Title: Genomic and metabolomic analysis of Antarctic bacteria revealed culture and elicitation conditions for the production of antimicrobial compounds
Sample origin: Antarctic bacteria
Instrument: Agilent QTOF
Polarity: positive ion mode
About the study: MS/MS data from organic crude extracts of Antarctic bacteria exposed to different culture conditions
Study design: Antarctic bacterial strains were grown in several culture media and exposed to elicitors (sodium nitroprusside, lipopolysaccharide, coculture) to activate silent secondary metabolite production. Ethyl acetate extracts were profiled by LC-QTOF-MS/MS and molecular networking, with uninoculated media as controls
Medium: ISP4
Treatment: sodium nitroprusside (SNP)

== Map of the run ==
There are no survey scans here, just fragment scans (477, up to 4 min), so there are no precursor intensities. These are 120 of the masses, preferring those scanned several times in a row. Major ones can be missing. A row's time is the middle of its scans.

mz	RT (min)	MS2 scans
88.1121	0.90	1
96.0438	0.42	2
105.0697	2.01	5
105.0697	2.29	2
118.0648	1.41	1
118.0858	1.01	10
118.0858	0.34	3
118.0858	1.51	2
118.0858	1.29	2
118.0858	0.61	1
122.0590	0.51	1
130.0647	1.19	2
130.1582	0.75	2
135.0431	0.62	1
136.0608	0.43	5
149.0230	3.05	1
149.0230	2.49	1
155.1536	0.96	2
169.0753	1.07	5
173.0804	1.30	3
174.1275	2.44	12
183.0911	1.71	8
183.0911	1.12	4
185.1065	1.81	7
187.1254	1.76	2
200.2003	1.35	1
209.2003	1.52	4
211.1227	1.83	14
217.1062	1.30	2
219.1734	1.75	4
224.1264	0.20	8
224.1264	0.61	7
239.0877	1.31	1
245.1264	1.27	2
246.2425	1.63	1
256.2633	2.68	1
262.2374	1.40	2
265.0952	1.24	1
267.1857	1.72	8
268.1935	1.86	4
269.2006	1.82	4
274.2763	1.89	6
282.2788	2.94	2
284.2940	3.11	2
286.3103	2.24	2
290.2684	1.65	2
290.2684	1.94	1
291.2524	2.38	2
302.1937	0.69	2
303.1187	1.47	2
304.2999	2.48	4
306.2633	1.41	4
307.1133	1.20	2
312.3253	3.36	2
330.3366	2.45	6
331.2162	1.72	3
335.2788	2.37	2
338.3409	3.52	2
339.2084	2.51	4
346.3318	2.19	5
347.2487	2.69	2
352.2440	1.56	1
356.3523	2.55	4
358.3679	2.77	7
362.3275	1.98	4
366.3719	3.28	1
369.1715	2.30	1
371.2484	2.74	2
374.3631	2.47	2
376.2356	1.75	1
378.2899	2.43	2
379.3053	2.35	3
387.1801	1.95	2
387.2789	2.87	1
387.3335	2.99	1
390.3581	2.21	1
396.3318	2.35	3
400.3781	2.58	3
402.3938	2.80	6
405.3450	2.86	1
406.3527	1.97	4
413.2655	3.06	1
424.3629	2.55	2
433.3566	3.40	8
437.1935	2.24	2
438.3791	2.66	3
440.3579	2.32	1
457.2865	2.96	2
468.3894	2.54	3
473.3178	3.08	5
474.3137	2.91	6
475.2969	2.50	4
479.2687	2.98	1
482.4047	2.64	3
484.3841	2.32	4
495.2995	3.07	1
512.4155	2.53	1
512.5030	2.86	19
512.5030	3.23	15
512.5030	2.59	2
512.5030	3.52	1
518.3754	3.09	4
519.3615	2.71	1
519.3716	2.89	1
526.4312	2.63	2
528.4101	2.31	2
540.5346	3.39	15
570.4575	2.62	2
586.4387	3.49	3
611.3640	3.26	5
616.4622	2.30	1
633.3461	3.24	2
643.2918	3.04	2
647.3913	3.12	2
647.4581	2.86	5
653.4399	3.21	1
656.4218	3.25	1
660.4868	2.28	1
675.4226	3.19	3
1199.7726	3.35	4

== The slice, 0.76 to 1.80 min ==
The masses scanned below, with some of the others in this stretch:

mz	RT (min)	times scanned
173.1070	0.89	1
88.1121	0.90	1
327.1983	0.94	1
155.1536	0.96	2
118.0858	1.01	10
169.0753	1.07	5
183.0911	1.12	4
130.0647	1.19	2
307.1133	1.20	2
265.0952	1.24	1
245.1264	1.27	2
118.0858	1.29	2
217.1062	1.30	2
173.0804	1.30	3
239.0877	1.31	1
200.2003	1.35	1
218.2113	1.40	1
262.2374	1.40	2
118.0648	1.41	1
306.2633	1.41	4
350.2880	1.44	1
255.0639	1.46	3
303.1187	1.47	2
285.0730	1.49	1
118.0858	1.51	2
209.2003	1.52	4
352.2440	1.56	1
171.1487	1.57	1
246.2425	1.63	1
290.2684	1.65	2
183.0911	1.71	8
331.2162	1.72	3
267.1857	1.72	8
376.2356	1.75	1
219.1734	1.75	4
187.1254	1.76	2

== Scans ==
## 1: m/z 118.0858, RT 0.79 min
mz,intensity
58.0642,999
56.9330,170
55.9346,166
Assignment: The ion is C5H12NO2+. (p = 0.99).
Peak assignments: 58.0642: C3H8N+ (loss of C2H4O2)

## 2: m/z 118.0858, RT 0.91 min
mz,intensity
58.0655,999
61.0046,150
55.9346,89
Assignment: Tentative composition C5H12NO2+. (p = 0.82).
Peak assignments: 58.0655: C3H8N+ (loss of C2H4O2)

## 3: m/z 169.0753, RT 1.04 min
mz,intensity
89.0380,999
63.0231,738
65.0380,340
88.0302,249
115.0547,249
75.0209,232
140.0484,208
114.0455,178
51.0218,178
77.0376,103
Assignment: [M+H]+ of C11H8N2; best candidate, uncertain: Norharman, c1ccc2c(c1)[nH]c1cnccc12. (p = 0.53).
Possible structures for C11H8N2 [M+H]+ (probability): Norharman, c1ccc2c(c1)[nH]c1cnccc12 53%; C1=Cc2c[nH]c3cccc(c23)C=N1 4%; none of these 43%
Peak assignments: 51.0218: C4H3+ (loss of C7H6N2); 63.0231: C5H3+ (loss of C6H6N2); 65.0380: C5H5+ (loss of C6H4N2); 77.0376: C6H5+ (loss of C5H4N2); 89.0380: C7H5+ (loss of C4H4N2); 115.0547: C9H7+ (loss of C2H2N2); 140.0484: C10H6N+ (loss of CH3N)

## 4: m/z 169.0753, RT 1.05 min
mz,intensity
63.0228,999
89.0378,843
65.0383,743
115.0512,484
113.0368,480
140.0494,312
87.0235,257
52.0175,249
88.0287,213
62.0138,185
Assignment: [M+H]+ of C11H8N2; best candidate, uncertain: Norharman, c1ccc2c(c1)[nH]c1cnccc12. (p = 0.52).
Possible structures for C11H8N2 [M+H]+ (probability): Norharman, c1ccc2c(c1)[nH]c1cnccc12 52%; C1=Cc2c[nH]c3cccc(c23)C=N1 4%; none of these 44%
Peak assignments: 52.0175: C3H2N+ (loss of C8H7N); 63.0228: C5H3+ (loss of C6H6N2); 65.0383: C5H5+ (loss of C6H4N2); 89.0378: C7H5+ (loss of C4H4N2); 113.0368: C9H5+ (loss of C2H4N2); 140.0494: C10H6N+ (loss of CH3N)

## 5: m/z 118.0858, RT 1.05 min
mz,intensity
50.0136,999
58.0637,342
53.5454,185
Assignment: The ion is C5H12NO2+. This scan alone may not settle the call. (p = 0.94).
Peak assignments: 58.0637: C3H8N+ (loss of C2H4O2)

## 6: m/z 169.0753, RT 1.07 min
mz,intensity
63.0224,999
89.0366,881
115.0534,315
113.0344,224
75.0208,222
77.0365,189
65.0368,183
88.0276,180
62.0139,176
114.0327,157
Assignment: [M+H]+ of C11H8N2; best candidate, uncertain: Norharman, c1ccc2c(c1)[nH]c1cnccc12. (p = 0.53).
Possible structures for C11H8N2 [M+H]+ (probability): Norharman, c1ccc2c(c1)[nH]c1cnccc12 53%; C1=Cc2c[nH]c3cccc(c23)C=N1 4%; none of these 43%
Peak assignments: 63.0224: C5H3+ (loss of C6H6N2); 65.0368: C5H5+ (loss of C6H4N2); 115.0534: C9H7+ (loss of C2H2N2)

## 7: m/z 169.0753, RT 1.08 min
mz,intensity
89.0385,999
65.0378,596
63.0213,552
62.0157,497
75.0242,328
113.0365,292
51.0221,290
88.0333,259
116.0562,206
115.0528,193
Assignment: [M+H]+ of C11H8N2; best candidate, uncertain: Norharman, c1ccc2c(c1)[nH]c1cnccc12. (p = 0.52).
Possible structures for C11H8N2 [M+H]+ (probability): Norharman, c1ccc2c(c1)[nH]c1cnccc12 52%; C1=Cc2c[nH]c3cccc(c23)C=N1 4%; none of these 44%
Peak assignments: 51.0221: C4H3+ (loss of C7H6N2); 63.0213: C5H3+ (loss of C6H6N2); 65.0378: C5H5+ (loss of C6H4N2); 89.0385: C7H5+ (loss of C4H4N2); 115.0528: C9H7+ (loss of C2H2N2)

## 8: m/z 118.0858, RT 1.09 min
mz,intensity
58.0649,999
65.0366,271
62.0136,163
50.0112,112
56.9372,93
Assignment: Tentative composition C5H12NO2+. (p = 0.84). Class: Carboxylic acids and derivatives.
Peak assignments: 58.0649: C3H8N+ (loss of C2H4O2)

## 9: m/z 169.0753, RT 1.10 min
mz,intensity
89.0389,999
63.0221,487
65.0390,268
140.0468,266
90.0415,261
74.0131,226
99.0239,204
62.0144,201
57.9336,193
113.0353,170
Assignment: Tentatively Norharman, c1ccc2c(c1)[nH]c1cnccc12 or a related isomer (C11H8N2, [M+H]+). This scan alone may not settle the call. (p = 0.62).
Peak assignments: 63.0221: C5H3+ (loss of C6H6N2); 65.0390: C5H5+ (loss of C6H4N2); 89.0389: C7H5+ (loss of C4H4N2)

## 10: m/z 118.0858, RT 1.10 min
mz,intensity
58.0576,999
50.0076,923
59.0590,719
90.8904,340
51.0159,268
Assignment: The ion is C5H12NO2+. Much of the strong signal is not assigned to this ion.

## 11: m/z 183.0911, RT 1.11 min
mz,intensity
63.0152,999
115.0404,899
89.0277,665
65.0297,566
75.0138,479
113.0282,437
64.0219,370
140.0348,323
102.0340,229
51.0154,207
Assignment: Tentative composition C12H11N2+. This scan alone may not settle the call. Much of the strong signal is not assigned to this ion.

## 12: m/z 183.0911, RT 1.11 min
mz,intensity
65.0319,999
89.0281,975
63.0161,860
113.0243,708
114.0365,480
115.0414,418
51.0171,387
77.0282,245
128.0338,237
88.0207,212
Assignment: Tentative composition C12H11N2+. This scan alone may not settle the call. Much of the strong signal is not assigned to this ion.

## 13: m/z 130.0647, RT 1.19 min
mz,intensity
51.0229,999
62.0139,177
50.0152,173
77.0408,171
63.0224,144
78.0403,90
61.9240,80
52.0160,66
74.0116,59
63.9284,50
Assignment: [M+H]+ of C9H7N. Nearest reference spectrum Quinoline, c1ccc2ncccc2c1; the fit is partial, so an isomer is as likely.
Peak assignments: 51.0229: C4H3+ (loss of C5H5N); 63.0224: C5H3+ (loss of C4H5N)

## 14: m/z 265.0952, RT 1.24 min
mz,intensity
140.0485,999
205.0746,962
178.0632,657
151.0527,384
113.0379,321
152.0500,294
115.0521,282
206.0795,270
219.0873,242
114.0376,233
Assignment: C16H13N2O2+; most likely C16H12N2O2 as [M+H]+. No structure assigned. (p = 0.97).
Possible structures for C16H12N2O2 [M+H]+ (probability): Perlolyrine, OCc1ccc(-c2nccc3c2[nH]c2ccccc23)o1 22%; 2-(1H-indolizino[8,7-b]indol-2-yl)acetic acid, O=C(O)CC1=Cn2ccc3c4ccccc4nc-3c2C1 7%; [2-(9H-pyrido[3,4-b]indol-1-yl)furan-3-yl]methanol, OCc1ccoc1-c1nccc2c1[nH]c1ccccc12 3%; none of these 68%
Peak assignments: 113.0379: C9H5+ (loss of C7H8N2O2); 140.0485: C10H6N+ (loss of C6H7NO2); 151.0527: C12H7+ (loss of C4H6N2O2); 152.0500: C11H6N+ (loss of C5H7NO2); 178.0632: C13H8N+ (loss of C3H5NO2); 205.0746: C14H9N2+ (loss of C2H4O2)

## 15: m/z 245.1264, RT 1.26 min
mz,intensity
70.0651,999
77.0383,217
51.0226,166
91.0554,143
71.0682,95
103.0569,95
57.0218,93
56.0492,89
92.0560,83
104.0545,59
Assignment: Tentatively cyclo(L-Phe-D-Pro), O=C1NC(Cc2ccccc2)C(=O)N2CCCC12 or a related isomer (C14H16N2O2, [M+H]+). (p = 0.68).
Peak assignments: 51.0226: C4H3+ (loss of C10H14N2O2); 56.0492: C3H6N+ (loss of C11H11NO2); 70.0651: C4H8N+ (loss of C10H9NO2); 77.0383: C6H5+ (loss of C8H12N2O2); 91.0554: C7H7+ (loss of C7H10N2O2)

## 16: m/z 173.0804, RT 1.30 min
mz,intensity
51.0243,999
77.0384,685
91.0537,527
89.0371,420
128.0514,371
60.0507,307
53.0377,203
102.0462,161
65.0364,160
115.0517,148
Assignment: C8H13O4+; most likely C8H12O4 as [M+H]+. No structure assigned. This scan alone may not settle the call. (p = 0.82).
Possible structures for C8H12O4 [M+H]+ (probability): 1,4-Cyclohexanedicarboxylic acid, O=C(O)C1CCC(C(=O)O)CC1 21%; O=C1CC2C(CC(O)C2CO)O1 4%; O=C1CC2C(O)CC(O)C2CO1 3%; none of these 72%
Peak assignments: 51.0243: C4H3+ (loss of C4H10O4); 53.0377: C4H5+ (loss of C4H8O4); 77.0384: C6H5+; 89.0371: C7H5+; 91.0537: C7H7+

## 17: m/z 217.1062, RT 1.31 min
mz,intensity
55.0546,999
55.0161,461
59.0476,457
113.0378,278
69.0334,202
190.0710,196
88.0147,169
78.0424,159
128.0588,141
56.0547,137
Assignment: Mass differences fit C6H10O5 to 55.0546. Tentative formulas, best first: C10H17O5+ 0.69. Top candidate: [M+H]+ of C10H16O5. If C10H17O5+: fragment formulas: 113.0378 C9H5+, 69.0334 C4H5O+, 59.0476 C3H7O+, 55.0546 C4H7+, 55.0161 C3H3O+. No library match.

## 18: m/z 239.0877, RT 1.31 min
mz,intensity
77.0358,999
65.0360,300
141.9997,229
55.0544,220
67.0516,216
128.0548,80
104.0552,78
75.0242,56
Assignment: Mass differences fit C6H10O5 to 77.0358. Low-mass fragments fit 55.0544 C4H7+. Formula: undetermined. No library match.

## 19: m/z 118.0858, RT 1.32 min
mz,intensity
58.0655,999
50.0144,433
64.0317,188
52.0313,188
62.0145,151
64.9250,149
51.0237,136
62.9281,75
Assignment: Tentative composition C5H12NO2+. This scan alone may not settle the call. (p = 0.85).
Peak assignments: 51.0237: C4H3+; 58.0655: C3H8N+ (loss of C2H4O2)

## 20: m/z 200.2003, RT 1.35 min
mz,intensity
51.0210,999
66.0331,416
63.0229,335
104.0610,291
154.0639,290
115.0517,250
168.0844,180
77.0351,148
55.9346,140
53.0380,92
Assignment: Tentative composition C12H26NO+. This scan alone may not settle the call. Much of the strong signal is not assigned to this ion.

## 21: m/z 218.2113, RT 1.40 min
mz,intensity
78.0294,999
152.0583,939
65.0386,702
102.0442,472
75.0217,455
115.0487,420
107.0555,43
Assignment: Tentative composition C12H28NO2+. This scan alone may not settle the call. Much of the strong signal is not assigned to this ion.

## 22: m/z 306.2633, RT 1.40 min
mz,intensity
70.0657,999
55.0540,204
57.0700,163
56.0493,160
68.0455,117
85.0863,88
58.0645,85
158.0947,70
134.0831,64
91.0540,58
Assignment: Tentative composition C16H36NO4+. This scan alone may not settle the call. (p = 0.84).
Peak assignments: 55.0540: C4H7+; 56.0493: C3H6N+; 57.0700: C4H9+; 58.0645: C3H8N+; 70.0657: C4H8N+; 91.0540: C7H7+

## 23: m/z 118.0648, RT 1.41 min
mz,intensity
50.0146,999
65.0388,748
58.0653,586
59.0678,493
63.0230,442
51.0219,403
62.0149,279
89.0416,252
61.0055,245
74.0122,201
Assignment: The ion is C8H8N+. (p = 0.99).
Peak assignments: 51.0219: C4H3+ (loss of C4H5N); 63.0230: C5H3+ (loss of C3H5N); 65.0388: C5H5+ (loss of C3H3N)

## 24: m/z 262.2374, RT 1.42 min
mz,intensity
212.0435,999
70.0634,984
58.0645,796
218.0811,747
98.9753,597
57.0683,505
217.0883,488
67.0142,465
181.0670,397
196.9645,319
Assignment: The ion is C14H32NO3+. This scan alone may not settle the call. Much of the strong signal is not assigned to this ion.

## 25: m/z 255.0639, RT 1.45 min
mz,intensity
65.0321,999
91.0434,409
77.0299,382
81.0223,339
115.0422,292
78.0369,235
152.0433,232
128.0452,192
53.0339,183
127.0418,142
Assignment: Tentative composition C15H11O4+. This scan alone may not settle the call. Much of the strong signal is not assigned to this ion.

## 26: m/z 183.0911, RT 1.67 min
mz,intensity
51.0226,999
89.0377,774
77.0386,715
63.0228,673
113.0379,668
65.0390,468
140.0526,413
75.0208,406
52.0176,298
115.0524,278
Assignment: C12H11N2+; most likely C12H10N2 as [M+H]+. No structure assigned. (p = 0.96).
Possible structures for C12H10N2 [M+H]+ (probability): 5,10-dihydrophenazine, c1ccc2c(c1)Nc1ccccc1N2 7%; 9H-carbazol-3-amine, Nc1ccc2[nH]c3ccccc3c2c1 5%; none of these 88%
Peak assignments: 51.0226: C4H3+ (loss of C8H8N2); 52.0176: C3H2N+ (loss of C9H9N); 63.0228: C5H3+ (loss of C7H8N2); 65.0390: C5H5+ (loss of C7H6N2); 77.0386: C6H5+ (loss of C6H6N2); 89.0377: C7H5+ (loss of C5H6N2); 113.0379: C9H5+ (loss of C3H6N2); 115.0524: C9H7+ (loss of C3H4N2)

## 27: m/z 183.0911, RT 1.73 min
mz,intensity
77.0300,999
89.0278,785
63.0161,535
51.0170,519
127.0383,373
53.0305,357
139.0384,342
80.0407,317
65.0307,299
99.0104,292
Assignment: The ion is C12H11N2+. This scan alone may not settle the call. Much of the strong signal is not assigned to this ion.

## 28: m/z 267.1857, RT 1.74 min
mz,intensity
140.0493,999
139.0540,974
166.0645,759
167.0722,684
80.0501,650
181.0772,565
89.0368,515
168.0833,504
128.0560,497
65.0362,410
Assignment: Reads as calcium adduct ion (CaC14H29NO+). (p = 0.55)

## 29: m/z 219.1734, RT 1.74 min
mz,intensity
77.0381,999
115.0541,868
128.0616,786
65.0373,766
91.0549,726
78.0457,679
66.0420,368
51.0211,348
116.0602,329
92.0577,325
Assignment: The ion is C15H23O+. (p = 0.99).
Peak assignments: 65.0373: C5H5+ (loss of C10H18O); 77.0381: C6H5+ (loss of C9H18O); 91.0549: C7H7+ (loss of C8H16O); 115.0541: C9H7+

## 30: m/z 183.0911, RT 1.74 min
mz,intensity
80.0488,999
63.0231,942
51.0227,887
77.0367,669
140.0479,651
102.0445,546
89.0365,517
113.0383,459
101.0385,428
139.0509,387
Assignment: C12H11N2+; most likely C12H10N2 as [M+H]+. No structure assigned. This scan alone may not settle the call. (p = 0.92).
Possible structures for C12H10N2 [M+H]+ (probability): 5,10-dihydrophenazine, c1ccc2c(c1)Nc1ccccc1N2 7%; 9H-carbazol-3-amine, Nc1ccc2[nH]c3ccccc3c2c1 5%; none of these 88%
Peak assignments: 51.0227: C4H3+ (loss of C8H8N2); 63.0231: C5H3+ (loss of C7H8N2); 80.0488: C5H6N+ (loss of C7H5N); 101.0385: C8H5+ (loss of C4H6N2); 113.0383: C9H5+ (loss of C3H6N2); 140.0479: C10H6N+ (loss of C2H5N)

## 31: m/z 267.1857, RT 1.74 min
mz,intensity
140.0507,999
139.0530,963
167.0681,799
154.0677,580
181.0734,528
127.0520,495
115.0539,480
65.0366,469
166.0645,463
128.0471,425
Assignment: Reads as calcium adduct ion (CaC14H29NO+). (p = 0.55)

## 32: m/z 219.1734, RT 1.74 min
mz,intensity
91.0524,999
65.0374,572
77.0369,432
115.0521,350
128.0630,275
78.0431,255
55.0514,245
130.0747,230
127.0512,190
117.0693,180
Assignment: C15H23O+; most likely C15H22O as [M+H]+. No structure assigned. This scan alone may not settle the call. (p = 0.71).
Peak assignments: 65.0374: C5H5+ (loss of C10H18O); 77.0369: C6H5+ (loss of C9H18O); 91.0524: C7H7+ (loss of C8H16O); 117.0693: C9H9+ (loss of C6H14O)

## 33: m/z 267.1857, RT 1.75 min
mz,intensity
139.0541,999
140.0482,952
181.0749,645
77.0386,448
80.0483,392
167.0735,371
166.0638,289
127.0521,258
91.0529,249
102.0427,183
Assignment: Reads as calcium adduct ion (CaC14H29NO+). (p = 0.55)

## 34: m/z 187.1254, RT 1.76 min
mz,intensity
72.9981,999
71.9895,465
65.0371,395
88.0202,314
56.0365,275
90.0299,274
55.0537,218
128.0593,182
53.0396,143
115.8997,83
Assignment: C9H19N2S+; most likely C9H18N2S as [M+H]+. No structure assigned. (p = 0.86).
Peak assignments: 53.0396: C4H5+ (loss of C5H14N2S); 55.0537: C4H7+ (loss of C5H12N2S); 65.0371: C5H5+; 71.9895: C2H2NS+ (loss of C7H17N); 88.0202: C3H6NS+ (loss of C6H13N)

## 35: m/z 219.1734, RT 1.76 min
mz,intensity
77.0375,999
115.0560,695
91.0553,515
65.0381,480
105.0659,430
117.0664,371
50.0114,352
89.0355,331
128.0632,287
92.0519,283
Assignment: The ion is C15H23O+. This scan alone may not settle the call. Much of the strong signal is not assigned to this ion.

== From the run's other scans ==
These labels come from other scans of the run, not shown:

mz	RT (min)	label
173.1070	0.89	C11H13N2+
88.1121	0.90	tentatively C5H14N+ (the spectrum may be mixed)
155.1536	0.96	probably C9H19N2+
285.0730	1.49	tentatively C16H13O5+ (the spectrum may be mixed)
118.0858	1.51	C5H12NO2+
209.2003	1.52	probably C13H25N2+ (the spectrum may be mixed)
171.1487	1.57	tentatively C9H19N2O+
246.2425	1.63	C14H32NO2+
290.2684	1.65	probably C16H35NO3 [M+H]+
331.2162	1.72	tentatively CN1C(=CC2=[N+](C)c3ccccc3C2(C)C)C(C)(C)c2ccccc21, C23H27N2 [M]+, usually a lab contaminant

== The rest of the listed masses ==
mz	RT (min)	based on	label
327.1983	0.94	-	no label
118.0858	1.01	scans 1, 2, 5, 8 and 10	C5H12NO2+
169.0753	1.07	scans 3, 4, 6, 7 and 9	tentatively Norharman, C11H8N2 [M+H]+
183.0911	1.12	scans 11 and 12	tentatively C12H11N2+ (the spectrum may be mixed)
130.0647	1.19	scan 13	tentatively Quinoline or an isomer, C9H7N [M+H]+
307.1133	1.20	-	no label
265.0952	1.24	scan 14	probably C16H12N2O2 [M+H]+
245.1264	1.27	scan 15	tentatively cyclo(L-Phe-D-Pro) or an isomer, C14H16N2O2 [M+H]+
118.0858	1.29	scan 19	tentatively C5H12NO2+
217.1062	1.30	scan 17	no label
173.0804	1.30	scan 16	probably C8H12O4 [M+H]+
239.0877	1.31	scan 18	no label
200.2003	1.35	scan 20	tentatively C12H26NO+ (the spectrum may be mixed)
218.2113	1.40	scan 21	tentatively C12H28NO2+ (the spectrum may be mixed)
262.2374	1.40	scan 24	probably C14H32NO3+ (the spectrum may be mixed)
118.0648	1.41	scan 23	C8H8N+
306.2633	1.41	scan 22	tentatively C16H36NO4+
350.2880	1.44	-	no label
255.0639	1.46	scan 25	tentatively C15H11O4+ (the spectrum may be mixed)
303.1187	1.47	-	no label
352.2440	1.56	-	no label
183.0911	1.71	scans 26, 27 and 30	probably C12H10N2 [M+H]+
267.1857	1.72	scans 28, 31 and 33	probably a calcium adduct ion
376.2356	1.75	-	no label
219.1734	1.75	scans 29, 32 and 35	probably C15H22O [M+H]+
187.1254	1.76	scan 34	probably C9H18N2S [M+H]+